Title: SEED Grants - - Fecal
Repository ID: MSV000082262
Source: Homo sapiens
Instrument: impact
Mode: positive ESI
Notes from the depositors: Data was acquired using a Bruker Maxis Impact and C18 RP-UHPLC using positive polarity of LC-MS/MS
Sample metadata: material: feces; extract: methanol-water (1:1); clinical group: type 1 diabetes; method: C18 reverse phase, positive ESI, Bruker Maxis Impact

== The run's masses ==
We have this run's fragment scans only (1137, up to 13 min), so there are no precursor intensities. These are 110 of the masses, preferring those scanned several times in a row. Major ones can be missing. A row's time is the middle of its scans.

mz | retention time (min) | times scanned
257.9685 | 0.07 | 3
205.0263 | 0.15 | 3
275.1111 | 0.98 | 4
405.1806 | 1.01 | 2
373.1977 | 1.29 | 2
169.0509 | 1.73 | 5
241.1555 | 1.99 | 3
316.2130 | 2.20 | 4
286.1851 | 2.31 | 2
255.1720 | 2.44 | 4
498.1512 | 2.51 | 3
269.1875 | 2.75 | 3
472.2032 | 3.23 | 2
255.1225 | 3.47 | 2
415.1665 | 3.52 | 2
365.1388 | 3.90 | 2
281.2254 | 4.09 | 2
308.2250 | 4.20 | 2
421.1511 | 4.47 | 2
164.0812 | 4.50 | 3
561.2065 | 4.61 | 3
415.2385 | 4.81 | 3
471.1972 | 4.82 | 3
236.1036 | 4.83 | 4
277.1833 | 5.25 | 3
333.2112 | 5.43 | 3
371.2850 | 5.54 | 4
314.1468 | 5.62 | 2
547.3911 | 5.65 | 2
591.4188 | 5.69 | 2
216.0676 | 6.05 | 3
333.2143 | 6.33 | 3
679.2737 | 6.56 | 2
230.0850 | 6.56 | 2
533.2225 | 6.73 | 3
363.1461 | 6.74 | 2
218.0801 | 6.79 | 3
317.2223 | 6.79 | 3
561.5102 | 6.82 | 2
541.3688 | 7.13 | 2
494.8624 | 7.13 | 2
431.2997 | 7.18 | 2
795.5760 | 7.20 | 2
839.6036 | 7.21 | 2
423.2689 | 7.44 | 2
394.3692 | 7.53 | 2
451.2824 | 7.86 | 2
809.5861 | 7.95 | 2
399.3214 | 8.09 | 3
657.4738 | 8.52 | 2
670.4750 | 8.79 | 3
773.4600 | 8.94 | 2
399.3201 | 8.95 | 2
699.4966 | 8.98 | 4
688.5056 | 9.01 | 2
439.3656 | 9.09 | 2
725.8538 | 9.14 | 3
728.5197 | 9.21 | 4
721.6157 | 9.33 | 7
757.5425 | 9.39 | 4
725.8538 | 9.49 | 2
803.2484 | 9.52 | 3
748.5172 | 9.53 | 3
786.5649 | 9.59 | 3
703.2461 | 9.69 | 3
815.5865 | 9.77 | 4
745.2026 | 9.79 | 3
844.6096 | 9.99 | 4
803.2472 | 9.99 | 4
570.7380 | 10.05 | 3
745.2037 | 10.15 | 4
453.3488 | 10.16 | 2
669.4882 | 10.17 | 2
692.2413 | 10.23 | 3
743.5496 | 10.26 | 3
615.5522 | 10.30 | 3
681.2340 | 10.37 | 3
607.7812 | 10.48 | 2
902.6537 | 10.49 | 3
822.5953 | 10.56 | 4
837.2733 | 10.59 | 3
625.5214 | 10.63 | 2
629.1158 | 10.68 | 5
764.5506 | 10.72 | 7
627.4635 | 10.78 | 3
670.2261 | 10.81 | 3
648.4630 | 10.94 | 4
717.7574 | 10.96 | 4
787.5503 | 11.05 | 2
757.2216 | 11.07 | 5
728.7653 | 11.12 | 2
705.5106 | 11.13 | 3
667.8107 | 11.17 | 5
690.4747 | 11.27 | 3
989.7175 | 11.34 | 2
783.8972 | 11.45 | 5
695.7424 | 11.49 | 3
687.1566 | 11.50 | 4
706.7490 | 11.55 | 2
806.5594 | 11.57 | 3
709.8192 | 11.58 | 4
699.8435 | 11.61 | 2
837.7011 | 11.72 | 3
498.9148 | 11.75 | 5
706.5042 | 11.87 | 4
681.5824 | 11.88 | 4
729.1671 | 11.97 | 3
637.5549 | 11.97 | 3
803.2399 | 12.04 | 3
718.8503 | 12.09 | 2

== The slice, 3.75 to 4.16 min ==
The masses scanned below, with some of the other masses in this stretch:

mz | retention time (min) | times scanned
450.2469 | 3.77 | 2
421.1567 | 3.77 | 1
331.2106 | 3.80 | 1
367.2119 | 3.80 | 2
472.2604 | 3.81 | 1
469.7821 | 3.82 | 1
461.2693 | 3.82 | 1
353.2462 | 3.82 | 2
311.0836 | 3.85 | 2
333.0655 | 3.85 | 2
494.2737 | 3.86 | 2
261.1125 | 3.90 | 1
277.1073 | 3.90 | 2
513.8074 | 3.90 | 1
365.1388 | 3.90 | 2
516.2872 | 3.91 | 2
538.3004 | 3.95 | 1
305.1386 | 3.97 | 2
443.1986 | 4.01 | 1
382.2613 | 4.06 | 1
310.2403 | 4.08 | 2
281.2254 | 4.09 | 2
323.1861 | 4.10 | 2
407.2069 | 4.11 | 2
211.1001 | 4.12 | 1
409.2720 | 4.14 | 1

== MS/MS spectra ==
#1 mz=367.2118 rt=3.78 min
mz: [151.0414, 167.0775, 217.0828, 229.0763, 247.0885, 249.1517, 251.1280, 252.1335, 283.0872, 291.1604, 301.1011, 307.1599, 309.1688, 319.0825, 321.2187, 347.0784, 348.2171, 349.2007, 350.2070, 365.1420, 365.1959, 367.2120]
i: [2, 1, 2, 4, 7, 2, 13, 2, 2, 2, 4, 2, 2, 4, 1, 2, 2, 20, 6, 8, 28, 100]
Tentative composition C18H32NaO6+. This scan alone may not settle the call.

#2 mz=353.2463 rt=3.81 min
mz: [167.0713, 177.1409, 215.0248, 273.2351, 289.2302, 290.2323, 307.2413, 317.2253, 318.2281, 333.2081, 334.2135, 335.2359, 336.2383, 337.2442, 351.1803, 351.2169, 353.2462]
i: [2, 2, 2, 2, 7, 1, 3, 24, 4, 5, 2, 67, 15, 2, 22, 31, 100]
C19H33N2O4+; most likely C19H32N2O4 as [M+H]+. No structure assigned. (p = 0.72).
Assigned peaks: 289.2302: C18H29N2O+ loss of CH2O2 + H2O; 307.2413: C18H31N2O2+ loss of CH2O2; 317.2253: C19H29N2O2+ loss of 2 H2O; 335.2359: C19H31N2O3+ loss of H2O; 353.2462: precursor

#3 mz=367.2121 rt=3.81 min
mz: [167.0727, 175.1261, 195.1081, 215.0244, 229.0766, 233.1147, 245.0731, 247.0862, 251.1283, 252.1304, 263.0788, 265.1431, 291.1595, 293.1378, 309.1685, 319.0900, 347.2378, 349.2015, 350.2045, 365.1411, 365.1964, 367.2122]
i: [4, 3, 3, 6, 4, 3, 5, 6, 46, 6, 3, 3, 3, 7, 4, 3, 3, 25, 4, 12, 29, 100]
Tentative composition C18H32NaO6+. This scan alone may not settle the call. (p = 0.66).
Assigned peaks: 233.1147: C12H18NaO3+; 251.1283: C12H20NaO4+; 293.1378: C14H22NaO5+ loss of C4H10O; 349.2015: C18H30NaO5+ loss of H2O; 367.2122: precursor

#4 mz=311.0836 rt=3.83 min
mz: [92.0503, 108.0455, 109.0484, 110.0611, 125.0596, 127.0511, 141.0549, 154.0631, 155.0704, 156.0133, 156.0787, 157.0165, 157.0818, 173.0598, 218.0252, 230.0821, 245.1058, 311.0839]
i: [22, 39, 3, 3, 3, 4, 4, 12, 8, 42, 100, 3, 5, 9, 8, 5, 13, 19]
The ion is C12H15N4O4S+. (p = 1.00). Class: Benzene and substituted derivatives.
Assigned peaks: 92.0503: C6H6N+; 108.0455: C6H6NO+; 141.0549: C7H9O3+; 155.0704: C8H11O3+; 156.0133: C6H6NO2S+; 245.1058: C12H13N4O2+ loss of H2O2S; 311.0839: precursor

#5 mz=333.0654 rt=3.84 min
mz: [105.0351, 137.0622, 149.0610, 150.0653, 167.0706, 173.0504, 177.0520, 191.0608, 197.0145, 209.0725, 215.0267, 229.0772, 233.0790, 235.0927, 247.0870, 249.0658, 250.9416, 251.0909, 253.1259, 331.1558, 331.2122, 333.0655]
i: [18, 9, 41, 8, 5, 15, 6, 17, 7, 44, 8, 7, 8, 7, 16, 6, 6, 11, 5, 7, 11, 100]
Likely inorganic or metal-containing ion. This scan alone may not settle the call. (p = 0.68)

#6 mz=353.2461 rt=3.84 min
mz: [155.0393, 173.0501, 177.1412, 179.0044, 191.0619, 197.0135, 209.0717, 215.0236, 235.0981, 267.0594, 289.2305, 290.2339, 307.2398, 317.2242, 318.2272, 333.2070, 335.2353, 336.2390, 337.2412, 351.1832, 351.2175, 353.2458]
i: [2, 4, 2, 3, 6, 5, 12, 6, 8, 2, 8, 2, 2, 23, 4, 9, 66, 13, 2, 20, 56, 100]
C19H33N2O4+; most likely C19H32N2O4 as [M+H]+. No structure assigned.

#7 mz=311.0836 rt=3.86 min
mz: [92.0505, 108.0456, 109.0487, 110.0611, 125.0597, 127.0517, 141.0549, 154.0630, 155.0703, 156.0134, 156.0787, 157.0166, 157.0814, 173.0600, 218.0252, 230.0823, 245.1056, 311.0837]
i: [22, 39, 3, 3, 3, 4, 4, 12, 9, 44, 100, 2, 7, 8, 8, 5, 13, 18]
The ion is C12H15N4O4S+. (p = 1.00). Class: Benzene and substituted derivatives.
Assigned peaks: 92.0505: C6H6N+; 108.0456: C6H6NO+; 155.0703: C8H11O3+; 156.0134: C6H6NO2S+; 245.1056: C12H13N4O2+ loss of H2O2S; 311.0837: precursor

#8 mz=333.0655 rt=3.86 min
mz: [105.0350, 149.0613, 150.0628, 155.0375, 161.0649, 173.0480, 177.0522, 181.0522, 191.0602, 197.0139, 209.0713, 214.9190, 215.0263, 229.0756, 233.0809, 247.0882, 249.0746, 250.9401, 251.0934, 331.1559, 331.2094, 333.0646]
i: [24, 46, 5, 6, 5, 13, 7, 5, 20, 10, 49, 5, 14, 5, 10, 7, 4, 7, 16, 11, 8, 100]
Likely inorganic or metal-containing ion. This scan alone may not settle the call. (p = 0.74)

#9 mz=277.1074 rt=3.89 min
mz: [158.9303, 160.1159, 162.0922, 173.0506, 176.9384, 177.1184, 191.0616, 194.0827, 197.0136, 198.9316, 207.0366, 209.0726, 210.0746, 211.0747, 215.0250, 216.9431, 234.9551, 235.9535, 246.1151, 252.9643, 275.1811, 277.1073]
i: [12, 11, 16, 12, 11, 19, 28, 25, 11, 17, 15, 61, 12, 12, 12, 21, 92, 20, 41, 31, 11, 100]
Likely inorganic or metal-containing ion. This scan alone may not settle the call. (p = 0.75)

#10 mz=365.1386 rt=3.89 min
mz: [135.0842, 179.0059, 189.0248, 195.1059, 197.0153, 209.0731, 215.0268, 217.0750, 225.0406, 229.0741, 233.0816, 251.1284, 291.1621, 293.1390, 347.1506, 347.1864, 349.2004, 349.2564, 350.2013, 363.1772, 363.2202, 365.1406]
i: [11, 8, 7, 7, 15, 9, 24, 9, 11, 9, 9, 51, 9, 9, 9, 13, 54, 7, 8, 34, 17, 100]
Tentative composition C20H22NaO5+. This ion alone may not settle the call.

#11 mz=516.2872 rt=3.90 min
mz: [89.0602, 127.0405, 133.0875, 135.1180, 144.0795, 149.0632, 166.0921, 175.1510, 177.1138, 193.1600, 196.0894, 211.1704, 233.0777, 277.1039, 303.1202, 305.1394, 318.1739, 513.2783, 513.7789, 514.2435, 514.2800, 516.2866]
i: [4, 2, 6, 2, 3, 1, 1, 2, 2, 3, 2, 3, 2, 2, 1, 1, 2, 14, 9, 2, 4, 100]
Low-mass fragments fit 135.1180 C10H15+, 89.0602 C4H9O2+. Commonly read as 89.0602 (polyethylene glycol unit), though other structures fit.

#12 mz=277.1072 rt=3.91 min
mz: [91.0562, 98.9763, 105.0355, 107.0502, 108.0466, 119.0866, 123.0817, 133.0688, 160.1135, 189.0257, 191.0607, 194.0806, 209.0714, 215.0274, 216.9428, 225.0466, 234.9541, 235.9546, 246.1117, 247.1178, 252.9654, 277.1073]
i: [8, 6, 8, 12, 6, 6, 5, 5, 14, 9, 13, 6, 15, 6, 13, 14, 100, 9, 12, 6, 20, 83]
Likely inorganic or metal-containing ion. This scan alone may not settle the call. (p = 0.72)

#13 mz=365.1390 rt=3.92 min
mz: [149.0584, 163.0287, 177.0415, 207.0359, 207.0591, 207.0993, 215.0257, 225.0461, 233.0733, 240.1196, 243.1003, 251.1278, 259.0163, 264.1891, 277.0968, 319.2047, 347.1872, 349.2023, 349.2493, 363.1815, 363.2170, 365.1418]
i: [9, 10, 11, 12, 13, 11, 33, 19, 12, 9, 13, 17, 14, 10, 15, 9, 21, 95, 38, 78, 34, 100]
Tentative composition C20H22NaO5+. This ion alone may not settle the call.

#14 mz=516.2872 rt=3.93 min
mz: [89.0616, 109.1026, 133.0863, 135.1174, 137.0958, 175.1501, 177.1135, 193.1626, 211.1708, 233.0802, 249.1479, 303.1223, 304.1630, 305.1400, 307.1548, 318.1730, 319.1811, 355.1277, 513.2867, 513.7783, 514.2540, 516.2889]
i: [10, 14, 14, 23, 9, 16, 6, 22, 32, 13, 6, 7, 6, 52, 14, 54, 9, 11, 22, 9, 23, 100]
Low-mass fragments fit 109.1026 C8H13+, 89.0616 C4H9O2+. Commonly read as 89.0616 (polyethylene glycol unit), though other structures fit.

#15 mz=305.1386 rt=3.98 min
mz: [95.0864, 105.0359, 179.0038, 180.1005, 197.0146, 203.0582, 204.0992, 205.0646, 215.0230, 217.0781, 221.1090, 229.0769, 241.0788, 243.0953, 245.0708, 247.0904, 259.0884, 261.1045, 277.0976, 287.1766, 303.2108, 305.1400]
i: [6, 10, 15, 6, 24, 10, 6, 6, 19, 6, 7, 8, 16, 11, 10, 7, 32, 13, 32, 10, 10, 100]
Low-mass fragments fit 95.0864 C7H11+.

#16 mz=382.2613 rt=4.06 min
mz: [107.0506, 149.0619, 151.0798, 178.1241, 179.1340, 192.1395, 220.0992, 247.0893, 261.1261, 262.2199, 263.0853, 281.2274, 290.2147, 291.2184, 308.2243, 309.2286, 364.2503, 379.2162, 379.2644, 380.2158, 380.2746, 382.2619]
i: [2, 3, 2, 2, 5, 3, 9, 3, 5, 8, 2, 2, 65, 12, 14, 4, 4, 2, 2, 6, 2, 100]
C21H36NO5+; most likely C21H35NO5 as [M+H]+. No structure assigned. (p = 0.84).
Assigned peaks: 262.2199: C17H28NO+; 290.2147: C18H28NO2+ loss of C3H8O3; 308.2243: C18H30NO3+ loss of C3H6O2; 364.2503: C21H34NO4+ loss of H2O; 382.2619: precursor

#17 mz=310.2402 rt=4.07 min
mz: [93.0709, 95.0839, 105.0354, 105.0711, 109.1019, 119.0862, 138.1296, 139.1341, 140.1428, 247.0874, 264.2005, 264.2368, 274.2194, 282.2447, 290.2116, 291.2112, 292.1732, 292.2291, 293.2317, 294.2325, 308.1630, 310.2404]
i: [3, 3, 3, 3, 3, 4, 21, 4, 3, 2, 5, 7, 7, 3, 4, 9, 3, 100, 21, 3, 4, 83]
The ion is C18H32NO3+. This scan alone may not settle the call. (p = 0.90).
Assigned peaks: 119.0862: C9H11+; 138.1296: C9H16N+; 274.2194: C18H28NO+ loss of 2 H2O; 292.2291: C18H30NO2+ loss of H2O; 310.2404: precursor

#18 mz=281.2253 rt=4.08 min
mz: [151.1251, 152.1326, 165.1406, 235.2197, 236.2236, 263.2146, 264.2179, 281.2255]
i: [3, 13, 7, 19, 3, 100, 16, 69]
C16H29N2O2+; most likely C16H28N2O2 as [M+H]+. No structure assigned. (p = 0.99).
Assigned peaks: 165.1406: C10H17N2+; 235.2197: C15H27N2+ loss of CH2O2; 263.2146: C16H27N2O+ loss of H2O; 281.2255: precursor

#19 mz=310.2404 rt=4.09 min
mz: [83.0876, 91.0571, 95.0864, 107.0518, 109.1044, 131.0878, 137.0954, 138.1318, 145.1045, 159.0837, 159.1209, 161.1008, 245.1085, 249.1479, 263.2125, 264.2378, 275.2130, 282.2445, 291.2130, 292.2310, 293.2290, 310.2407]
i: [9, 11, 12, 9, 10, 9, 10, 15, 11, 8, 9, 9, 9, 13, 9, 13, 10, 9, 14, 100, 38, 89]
The ion is C18H32NO3+. This scan alone may not settle the call.

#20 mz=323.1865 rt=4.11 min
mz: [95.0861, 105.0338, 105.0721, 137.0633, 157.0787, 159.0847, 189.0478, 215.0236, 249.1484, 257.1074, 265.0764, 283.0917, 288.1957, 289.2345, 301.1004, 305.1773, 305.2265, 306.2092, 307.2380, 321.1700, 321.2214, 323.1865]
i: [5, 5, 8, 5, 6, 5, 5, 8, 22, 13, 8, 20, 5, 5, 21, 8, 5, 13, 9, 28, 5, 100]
Tentative composition C16H28NaO5+. This scan alone may not settle the call.

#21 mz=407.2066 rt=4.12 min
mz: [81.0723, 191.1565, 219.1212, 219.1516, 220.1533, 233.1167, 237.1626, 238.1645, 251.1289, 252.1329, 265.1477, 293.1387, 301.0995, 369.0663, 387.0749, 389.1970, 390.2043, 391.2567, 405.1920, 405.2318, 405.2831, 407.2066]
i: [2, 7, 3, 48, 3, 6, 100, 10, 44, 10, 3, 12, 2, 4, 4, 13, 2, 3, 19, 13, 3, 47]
C20H32NaO7+; most likely C20H32O7 as [M+Na]+. No structure assigned. This scan alone may not settle the call. (p = 0.73).
Assigned peaks: 251.1289: C14H19O4+; 389.1970: C20H30NaO6+ loss of H2O; 407.2066: precursor

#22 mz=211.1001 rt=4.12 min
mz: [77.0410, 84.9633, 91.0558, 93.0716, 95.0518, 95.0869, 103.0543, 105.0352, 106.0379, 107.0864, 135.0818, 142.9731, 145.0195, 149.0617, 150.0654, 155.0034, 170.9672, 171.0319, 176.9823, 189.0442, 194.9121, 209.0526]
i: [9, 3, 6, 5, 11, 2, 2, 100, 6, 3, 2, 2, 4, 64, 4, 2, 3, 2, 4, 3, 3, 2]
Tentative formulas, best first: C8H19O4S+ 0.20. Low-mass fragments fit 93.0716 C7H9+.

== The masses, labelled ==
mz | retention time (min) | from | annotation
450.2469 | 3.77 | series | probably a PEG-type polymer or detergent, in a series 44.026 Da apart in neutral mass
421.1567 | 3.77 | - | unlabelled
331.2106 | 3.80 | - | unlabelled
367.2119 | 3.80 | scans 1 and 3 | tentatively C18H32NaO6+
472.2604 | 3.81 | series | probably a PEG-type polymer or detergent, in a series 44.026 Da apart in neutral mass
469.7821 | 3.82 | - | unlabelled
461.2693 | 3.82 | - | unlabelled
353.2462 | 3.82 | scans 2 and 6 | probably C19H32N2O4 [M+H]+
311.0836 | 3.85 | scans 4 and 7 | C12H15N4O4S+
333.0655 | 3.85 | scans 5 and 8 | probably an inorganic or metal-containing ion
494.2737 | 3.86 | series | probably a PEG-type polymer or detergent, in a series 44.026 Da apart in neutral mass
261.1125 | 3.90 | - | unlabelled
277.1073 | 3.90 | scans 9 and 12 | probably an inorganic or metal-containing ion
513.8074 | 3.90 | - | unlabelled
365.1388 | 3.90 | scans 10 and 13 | tentatively C20H22NaO5+
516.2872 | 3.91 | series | probably a PEG-type polymer or detergent, in a series 44.026 Da apart in neutral mass
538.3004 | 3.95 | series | probably a PEG-type polymer or detergent, in a series 44.026 Da apart in neutral mass
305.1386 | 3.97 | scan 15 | unlabelled
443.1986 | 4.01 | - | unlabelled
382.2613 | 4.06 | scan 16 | probably C21H35NO5 [M+H]+
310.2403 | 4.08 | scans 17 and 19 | probably C18H32NO3+
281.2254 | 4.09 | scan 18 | probably C16H28N2O2 [M+H]+
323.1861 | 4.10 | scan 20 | tentatively C16H28NaO5+
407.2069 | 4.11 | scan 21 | probably C20H32O7 [M+Na]+
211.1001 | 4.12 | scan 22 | unlabelled
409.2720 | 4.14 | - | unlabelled